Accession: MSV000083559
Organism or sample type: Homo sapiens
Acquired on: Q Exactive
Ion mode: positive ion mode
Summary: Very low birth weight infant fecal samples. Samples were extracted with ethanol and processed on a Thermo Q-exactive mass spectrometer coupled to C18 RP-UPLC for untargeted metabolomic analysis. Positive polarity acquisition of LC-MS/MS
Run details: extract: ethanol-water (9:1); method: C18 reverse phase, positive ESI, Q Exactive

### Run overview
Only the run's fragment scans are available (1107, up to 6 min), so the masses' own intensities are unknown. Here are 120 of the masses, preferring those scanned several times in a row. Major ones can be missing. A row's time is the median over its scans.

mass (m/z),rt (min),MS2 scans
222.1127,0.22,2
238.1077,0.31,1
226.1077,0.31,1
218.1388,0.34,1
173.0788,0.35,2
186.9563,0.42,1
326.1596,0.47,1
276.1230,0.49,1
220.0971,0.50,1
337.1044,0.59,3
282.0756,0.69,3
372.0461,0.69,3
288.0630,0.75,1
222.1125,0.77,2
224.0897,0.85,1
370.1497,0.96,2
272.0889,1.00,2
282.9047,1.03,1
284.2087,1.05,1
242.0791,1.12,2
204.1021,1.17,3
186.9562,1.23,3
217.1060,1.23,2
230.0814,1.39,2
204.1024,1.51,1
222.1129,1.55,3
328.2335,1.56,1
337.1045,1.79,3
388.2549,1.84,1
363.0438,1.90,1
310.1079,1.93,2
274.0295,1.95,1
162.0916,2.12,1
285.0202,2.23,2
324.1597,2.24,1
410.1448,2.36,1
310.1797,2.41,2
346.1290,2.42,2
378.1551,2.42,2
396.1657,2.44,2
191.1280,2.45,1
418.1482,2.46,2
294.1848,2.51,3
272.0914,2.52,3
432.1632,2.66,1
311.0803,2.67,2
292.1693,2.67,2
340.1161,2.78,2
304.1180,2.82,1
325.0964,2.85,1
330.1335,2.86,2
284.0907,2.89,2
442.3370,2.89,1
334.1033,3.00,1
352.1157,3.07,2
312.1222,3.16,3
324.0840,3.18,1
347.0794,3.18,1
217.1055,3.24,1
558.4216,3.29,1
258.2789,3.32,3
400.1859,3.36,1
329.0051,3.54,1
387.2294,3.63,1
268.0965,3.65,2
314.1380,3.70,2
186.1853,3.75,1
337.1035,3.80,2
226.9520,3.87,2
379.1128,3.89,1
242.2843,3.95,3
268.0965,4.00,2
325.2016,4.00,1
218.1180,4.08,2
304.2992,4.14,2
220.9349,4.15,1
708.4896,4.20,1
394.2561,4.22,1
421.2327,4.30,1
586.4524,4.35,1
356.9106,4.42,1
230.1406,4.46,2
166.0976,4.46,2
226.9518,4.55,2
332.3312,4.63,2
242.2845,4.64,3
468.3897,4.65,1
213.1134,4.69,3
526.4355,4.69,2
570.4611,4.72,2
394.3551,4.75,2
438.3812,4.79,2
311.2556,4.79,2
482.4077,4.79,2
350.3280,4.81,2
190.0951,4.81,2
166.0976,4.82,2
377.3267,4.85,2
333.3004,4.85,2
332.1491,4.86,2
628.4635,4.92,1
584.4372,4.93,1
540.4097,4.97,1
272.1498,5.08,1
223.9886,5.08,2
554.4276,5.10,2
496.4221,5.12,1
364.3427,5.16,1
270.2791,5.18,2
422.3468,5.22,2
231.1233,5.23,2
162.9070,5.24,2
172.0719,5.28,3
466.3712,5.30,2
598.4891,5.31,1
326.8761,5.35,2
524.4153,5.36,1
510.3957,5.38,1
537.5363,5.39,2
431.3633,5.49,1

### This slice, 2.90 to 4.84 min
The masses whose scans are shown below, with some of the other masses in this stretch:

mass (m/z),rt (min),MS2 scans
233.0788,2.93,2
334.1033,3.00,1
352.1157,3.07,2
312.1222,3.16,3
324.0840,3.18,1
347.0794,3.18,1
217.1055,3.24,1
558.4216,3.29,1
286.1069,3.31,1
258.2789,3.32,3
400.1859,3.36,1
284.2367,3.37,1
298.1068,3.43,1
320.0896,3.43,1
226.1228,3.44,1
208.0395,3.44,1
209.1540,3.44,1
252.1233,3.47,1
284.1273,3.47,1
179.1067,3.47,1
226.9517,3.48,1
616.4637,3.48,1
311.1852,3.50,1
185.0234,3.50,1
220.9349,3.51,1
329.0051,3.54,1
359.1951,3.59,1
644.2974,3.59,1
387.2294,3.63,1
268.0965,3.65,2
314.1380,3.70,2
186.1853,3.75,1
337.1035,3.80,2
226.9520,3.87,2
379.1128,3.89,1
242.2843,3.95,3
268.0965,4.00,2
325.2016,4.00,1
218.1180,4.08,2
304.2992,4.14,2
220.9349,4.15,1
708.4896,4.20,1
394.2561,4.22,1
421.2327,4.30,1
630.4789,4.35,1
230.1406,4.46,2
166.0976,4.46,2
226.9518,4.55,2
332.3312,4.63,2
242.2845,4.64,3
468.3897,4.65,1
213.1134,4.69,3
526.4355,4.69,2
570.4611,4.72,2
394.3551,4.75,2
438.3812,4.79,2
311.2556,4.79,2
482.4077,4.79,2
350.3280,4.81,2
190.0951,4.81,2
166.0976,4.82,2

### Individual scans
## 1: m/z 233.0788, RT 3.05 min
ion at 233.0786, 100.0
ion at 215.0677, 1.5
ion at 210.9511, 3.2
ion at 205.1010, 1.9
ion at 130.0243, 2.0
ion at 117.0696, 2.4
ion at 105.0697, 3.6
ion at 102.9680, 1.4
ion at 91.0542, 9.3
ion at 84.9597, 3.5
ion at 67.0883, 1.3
Likely formula C11H14O4 ([M+Na]+, ion C11H14NaO4+).
Peaks: 233.0786 precursor; 215.0677 C11H12NaO3+; 117.0696 C9H9+; 105.0697 C8H9+; 91.0542 C7H7+

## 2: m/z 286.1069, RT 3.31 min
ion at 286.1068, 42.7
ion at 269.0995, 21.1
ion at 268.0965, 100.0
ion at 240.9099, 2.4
Ion formula C16H16NO4+; adduct and structure open. Likely class: Coumarins and derivatives.
Peaks: 286.1068 precursor; 268.0965 C16H14NO3+

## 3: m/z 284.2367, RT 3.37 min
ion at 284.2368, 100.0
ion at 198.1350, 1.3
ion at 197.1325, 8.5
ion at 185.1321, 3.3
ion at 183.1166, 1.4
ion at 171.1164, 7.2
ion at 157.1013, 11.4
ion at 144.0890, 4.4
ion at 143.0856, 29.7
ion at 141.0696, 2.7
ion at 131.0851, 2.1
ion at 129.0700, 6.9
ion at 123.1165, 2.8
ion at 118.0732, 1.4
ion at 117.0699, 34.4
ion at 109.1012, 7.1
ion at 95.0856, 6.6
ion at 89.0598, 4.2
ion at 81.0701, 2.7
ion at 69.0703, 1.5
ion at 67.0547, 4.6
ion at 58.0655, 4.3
Likely formula C20H29N ([M+H]+, ion C20H30N+).
Possible structures for C20H29N [M+H]+ (probability): 28% CN(C)CCC=C1c2ccccc2CCC2CCCCC12; 72% something else
Peaks: 284.2368 precursor; 197.1325 C15H17+; 185.1321 C14H17+; 183.1166 C14H15+; 171.1164 C13H15+; 157.1013 C12H13+; 143.0856 C11H11+; 141.0696 C11H9+; 131.0851 C10H11+; 129.0700 C10H9+; 123.1165 C9H15+; 117.0699 C9H9+; 109.1012 C8H13+; 95.0856 C7H11+; 81.0701 C6H9+; 69.0703 C5H9+; 67.0547 C5H7+; 58.0655 C3H8N+

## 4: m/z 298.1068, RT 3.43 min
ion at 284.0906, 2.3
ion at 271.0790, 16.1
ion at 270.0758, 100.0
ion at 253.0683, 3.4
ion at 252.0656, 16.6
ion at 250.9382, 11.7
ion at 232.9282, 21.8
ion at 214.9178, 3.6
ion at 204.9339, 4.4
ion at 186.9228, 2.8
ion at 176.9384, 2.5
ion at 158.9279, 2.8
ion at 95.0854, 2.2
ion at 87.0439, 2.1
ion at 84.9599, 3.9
Likely formula C17H15NO4 ([M+H]+, ion C17H16NO4+).
Peaks: 270.0758 C15H12NO4+; 252.0656 C15H10NO3+

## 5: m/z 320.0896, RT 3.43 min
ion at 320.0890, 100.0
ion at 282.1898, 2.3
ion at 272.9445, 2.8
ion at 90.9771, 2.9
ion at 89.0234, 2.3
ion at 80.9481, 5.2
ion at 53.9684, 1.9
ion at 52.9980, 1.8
Appears at about the same time as scan 4, and the two masses fit one molecule, C17H15NO4, as [M+H]+ there and [M+Na]+ here. The ion is then C17H15NNaO4+.

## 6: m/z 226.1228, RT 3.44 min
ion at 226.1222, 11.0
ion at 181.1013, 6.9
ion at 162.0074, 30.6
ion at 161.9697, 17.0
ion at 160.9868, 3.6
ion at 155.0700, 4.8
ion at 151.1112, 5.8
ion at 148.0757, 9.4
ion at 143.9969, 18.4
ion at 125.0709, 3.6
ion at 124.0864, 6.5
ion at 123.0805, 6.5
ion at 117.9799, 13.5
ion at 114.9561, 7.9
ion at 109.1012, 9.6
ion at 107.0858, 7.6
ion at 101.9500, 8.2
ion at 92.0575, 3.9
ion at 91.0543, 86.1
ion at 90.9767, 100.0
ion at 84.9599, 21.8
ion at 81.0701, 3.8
Best ion formula, uncertain: C15H16NO+. Much of the strong signal is not assigned to this ion.

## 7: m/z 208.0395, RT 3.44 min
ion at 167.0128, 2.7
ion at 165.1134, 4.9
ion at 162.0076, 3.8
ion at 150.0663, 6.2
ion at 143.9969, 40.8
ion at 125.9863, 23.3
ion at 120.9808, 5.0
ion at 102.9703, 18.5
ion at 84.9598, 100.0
Reads as calcium adduct ion (CaC7H10N3O2+).

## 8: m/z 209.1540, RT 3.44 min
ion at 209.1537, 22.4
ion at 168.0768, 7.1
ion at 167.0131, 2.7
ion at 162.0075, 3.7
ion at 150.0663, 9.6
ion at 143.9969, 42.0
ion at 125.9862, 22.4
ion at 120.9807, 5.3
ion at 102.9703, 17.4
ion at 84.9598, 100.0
Best ion formula, uncertain: C13H21O2+. The call may need more than this one scan. Much of the strong signal is not assigned to this ion.

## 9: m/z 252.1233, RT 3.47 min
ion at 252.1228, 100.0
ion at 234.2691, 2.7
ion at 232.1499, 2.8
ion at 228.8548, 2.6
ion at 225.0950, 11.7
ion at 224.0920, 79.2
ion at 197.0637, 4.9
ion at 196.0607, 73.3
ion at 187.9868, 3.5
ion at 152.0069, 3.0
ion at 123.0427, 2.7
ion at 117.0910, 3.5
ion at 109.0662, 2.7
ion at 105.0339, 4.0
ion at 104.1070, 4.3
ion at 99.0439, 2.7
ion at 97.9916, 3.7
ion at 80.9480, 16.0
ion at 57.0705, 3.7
[M+H]+ of C13H17NO4; best candidate, uncertain: CCOC(=O)c1cc(C(=O)OCC)c(C)nc1C.
Possible structures for C13H17NO4 [M+H]+ (probability): 62% CCOC(=O)c1cc(C(=O)OCC)c(C)nc1C; 38% something else
Peaks: 252.1228 precursor; 224.0920 C11H14NO4+; 196.0607 C9H10NO4+; 117.0910 C6H13O2+; 105.0339 C7H5O+; 104.1070 C5H14NO+; 57.0705 C4H9+

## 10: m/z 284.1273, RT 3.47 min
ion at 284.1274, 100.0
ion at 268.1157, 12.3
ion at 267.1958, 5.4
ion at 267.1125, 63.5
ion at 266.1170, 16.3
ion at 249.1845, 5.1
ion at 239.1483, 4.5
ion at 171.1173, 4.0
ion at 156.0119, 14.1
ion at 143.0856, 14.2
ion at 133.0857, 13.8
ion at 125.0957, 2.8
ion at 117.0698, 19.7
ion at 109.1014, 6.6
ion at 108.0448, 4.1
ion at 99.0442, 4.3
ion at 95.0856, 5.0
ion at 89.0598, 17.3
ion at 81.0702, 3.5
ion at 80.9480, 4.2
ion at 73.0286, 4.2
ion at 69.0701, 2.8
Mass differences fit H2O to 266.1170. Fragments with one fitting formula: 171.1173 C13H15+, 143.0856 C11H11+, 117.0698 C9H9+, 109.1014 C8H13+, 95.0856 C7H11+, 89.0598 C4H9O2+, 81.0702 C6H9+, 73.0286 C3H5O2+. Commonly read as 89.0598 (polyethylene glycol unit), though other structures fit. Formula: undetermined. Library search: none.

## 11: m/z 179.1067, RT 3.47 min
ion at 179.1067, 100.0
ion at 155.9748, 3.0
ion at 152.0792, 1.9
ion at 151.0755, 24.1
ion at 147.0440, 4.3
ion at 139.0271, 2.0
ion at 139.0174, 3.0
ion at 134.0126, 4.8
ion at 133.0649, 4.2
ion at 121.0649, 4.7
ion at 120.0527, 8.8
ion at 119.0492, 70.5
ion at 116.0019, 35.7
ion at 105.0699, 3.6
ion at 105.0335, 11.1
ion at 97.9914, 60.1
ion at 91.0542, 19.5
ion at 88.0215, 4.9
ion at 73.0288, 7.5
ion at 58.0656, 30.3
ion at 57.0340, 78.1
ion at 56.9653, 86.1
Likely formula C11H14O2 ([M+H]+, ion C11H15O2+).

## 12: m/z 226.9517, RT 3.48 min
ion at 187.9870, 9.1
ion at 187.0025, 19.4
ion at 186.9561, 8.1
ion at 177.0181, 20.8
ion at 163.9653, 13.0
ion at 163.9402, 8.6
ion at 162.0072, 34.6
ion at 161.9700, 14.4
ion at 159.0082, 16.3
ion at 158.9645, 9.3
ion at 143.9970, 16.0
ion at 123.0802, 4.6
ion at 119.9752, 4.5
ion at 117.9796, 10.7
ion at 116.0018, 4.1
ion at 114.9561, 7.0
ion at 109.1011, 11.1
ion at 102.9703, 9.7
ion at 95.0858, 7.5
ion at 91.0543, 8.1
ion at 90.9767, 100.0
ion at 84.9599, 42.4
Likely salt cluster ion.

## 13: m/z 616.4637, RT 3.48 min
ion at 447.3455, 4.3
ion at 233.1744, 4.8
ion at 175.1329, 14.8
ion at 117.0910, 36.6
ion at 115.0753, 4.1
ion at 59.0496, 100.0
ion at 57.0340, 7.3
[M+NH4]+ of C30H62O11, probably PPG (10), CC(O)COC(C)COC(C)COC(C)COC(C)COC(C)COC(C)COC(C)COC(C)COC(C)CO. Likely class: Organooxygen compounds.
Possible structures for C30H62O11 [M+NH4]+ (probability): 81% PPG (10), CC(O)COC(C)COC(C)COC(C)COC(C)COC(C)COC(C)COC(C)COC(C)COC(C)CO; 6% CC(O)COC(C)COC(C)COC(C)COC(C)COCC(C)OCC(C)OCC(C)OCC(C)OCC(C)O; 13% something else
Peaks: 233.1744 C12H25O4+; 175.1329 C9H19O3+; 117.0910 C6H13O2+; 115.0753 C6H11O2+; 59.0496 C3H7O+; 57.0340 C3H5O+

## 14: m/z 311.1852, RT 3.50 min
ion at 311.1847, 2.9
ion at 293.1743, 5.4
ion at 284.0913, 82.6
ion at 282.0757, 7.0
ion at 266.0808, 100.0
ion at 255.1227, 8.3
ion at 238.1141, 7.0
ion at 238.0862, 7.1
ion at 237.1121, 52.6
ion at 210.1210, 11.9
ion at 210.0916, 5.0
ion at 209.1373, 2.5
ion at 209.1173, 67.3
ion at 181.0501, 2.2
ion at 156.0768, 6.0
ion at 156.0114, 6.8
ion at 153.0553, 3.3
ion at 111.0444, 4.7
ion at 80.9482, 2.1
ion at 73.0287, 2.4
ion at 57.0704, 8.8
Best ion formula, uncertain: C17H27O5+. A better scan would help confirm this. Much of the strong signal is not assigned to this ion.

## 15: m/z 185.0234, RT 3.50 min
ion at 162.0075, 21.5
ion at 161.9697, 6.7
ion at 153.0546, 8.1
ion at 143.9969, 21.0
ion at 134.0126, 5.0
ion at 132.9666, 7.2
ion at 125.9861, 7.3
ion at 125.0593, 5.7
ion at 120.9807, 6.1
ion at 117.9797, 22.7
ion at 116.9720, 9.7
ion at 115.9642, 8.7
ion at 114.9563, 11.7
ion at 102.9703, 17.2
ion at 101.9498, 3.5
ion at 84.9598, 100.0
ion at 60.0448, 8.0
Likely inorganic or metal-containing ion.

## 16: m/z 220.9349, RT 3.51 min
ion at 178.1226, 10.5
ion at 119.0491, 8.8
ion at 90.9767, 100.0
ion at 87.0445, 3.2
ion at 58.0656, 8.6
Likely inorganic or metal-containing ion. A better scan would help confirm this.

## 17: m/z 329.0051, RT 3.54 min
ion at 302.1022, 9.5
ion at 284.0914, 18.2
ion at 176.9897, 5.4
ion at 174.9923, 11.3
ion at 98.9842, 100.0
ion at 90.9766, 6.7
Likely inorganic or metal-containing ion.

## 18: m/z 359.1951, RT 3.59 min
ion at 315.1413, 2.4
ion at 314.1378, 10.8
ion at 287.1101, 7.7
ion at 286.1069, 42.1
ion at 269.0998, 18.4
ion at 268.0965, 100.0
Best ion formula, uncertain: C20H27N2O4+. Much of the strong signal is not assigned to this ion.

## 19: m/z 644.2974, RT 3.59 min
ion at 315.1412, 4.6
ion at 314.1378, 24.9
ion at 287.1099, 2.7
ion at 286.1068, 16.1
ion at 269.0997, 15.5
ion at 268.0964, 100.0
[2M+NH4]+ of C18H19NO4; best candidate, uncertain: Coumarin 314, CCOC(=O)c1cc2cc3c4c(c2oc1=O)CCCN4CCC3. This ion alone may not settle the call.
Peaks: 314.1378 C18H20NO4+; 286.1068 C16H16NO4+; 268.0964 C16H14NO3+

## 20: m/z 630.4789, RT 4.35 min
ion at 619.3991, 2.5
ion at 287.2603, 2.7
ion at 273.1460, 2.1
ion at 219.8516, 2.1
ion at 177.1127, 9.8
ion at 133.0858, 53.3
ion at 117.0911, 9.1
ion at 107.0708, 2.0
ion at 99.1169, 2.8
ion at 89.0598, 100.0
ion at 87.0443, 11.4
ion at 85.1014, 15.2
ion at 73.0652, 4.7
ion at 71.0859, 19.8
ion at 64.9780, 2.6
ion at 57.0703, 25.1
Likely formula C31H64O11 ([M+NH4]+, ion C31H68NO11+). Likely class: Organooxygen compounds.
Possible structures for C31H64O11 [M+NH4]+ (probability): 55% CCCCCCCCCCCOCCOCCOCCOCCOCCOCCOCCOCCOCCOCCO; 45% something else
Peaks: 177.1127 C8H17O4+; 133.0858 C6H13O3+; 117.0911 C6H13O2+; 89.0598 C4H9O2+; 87.0443 C4H7O2+; 85.1014 C6H13+; 73.0652 C4H9O+; 71.0859 C5H11+; 57.0703 C4H9+

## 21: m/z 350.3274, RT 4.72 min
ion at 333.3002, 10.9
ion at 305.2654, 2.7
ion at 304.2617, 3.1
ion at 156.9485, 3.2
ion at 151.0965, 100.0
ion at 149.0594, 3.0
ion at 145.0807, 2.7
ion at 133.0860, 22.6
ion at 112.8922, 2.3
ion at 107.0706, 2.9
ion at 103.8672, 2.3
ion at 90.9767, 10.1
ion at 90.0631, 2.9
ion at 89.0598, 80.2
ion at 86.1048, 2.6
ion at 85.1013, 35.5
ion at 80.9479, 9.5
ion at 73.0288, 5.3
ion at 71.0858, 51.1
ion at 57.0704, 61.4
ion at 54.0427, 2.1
Likely formula C19H40O4 ([M+NH4]+, ion C19H44NO4+). Likely class: Organooxygen compounds.
Possible structures for C19H40O4 [M+NH4]+ (probability): 55% 2-[2-(2-tridecoxyethoxy)ethoxy]ethanol, CCCCCCCCCCCCCOCCOCCOCCO; 7% 2-[2-[2-(11-methyldodecoxy)ethoxy]ethoxy]ethanol, CC(C)CCCCCCCCCCOCCOCCOCCO; 38% something else
Peaks: 333.3002 C19H41O4+; 151.0965 C6H15O4+; 85.1013 C6H13+; 73.0288 C3H5O2+; 71.0858 C5H11+; 57.0704 C4H9+

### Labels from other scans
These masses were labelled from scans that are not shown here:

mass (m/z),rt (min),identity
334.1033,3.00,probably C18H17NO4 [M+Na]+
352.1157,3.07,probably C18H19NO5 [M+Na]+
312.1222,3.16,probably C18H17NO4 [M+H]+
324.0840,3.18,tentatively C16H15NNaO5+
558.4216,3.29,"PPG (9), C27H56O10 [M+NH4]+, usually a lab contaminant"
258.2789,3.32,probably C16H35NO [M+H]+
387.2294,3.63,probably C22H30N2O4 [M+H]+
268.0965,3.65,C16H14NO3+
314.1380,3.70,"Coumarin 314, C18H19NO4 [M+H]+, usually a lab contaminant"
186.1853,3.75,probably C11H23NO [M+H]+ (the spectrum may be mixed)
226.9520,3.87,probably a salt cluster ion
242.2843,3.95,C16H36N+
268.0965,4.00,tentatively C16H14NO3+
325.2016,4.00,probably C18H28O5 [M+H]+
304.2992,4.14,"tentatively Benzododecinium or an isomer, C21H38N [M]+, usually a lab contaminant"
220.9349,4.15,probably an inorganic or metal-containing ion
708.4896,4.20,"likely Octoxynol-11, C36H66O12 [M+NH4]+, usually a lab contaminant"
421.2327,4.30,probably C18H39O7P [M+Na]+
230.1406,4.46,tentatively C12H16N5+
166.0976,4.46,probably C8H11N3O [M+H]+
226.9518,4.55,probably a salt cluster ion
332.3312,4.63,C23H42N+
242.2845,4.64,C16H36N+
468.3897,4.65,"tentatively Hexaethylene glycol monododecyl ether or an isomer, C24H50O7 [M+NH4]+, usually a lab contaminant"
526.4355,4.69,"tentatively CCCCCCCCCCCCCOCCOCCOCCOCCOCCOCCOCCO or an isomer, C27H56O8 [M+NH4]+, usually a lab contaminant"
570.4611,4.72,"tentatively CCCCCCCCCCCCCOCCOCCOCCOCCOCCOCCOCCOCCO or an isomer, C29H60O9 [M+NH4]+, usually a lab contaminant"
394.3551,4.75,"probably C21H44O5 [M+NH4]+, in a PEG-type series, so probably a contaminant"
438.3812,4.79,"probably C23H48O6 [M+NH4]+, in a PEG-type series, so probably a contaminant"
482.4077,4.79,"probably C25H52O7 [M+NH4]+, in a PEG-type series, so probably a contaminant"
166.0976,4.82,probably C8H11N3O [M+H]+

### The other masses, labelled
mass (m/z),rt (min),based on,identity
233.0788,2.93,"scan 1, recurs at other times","probably C11H14O4 [M+Na]+ (perhaps background, or a peak's tail)"
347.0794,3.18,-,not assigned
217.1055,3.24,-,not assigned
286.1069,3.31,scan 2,C16H16NO4+
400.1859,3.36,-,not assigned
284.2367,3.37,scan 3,probably C20H29N [M+H]+
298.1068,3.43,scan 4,probably C17H15NO4 [M+H]+
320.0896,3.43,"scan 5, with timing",probably [M+Na]+ of the molecule that gives 298.1068 (C17H15NO4)
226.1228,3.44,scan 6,tentatively C15H16NO+ (the spectrum may be mixed)
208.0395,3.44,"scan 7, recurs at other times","probably a calcium adduct ion (perhaps background, or a peak's tail)"
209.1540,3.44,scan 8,tentatively C13H21O2+ (the spectrum may be mixed)
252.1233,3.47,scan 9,"tentatively CCOC(=O)c1cc(C(=O)OCC)c(C)nc1C, C13H17NO4 [M+H]+"
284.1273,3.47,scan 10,not assigned
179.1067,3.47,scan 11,probably C11H14O2 [M+H]+
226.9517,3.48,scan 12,probably a salt cluster ion
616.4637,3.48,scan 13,"likely PPG (10), C30H62O11 [M+NH4]+, usually a lab contaminant"
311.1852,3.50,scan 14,tentatively C17H27O5+ (the spectrum may be mixed)
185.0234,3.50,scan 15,probably an inorganic or metal-containing ion
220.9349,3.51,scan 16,probably an inorganic or metal-containing ion
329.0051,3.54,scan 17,probably an inorganic or metal-containing ion
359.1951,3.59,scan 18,tentatively C20H27N2O4+ (the spectrum may be mixed)
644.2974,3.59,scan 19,"tentatively Coumarin 314, C18H19NO4 [2M+NH4]+, usually a lab contaminant"
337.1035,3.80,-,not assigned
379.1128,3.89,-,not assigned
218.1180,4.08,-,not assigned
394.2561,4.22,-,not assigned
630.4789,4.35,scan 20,probably C31H64O11 [M+NH4]+
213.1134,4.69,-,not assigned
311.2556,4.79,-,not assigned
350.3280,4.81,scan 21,"probably C19H40O4 [M+NH4]+, in a PEG-type series, so probably a contaminant"
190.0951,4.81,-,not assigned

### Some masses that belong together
- At 3.43 min, 2 masses probably come from one molecule, C17H15NO4: 298.1068 [M+H]+ and 320.0896 [M+Na]+.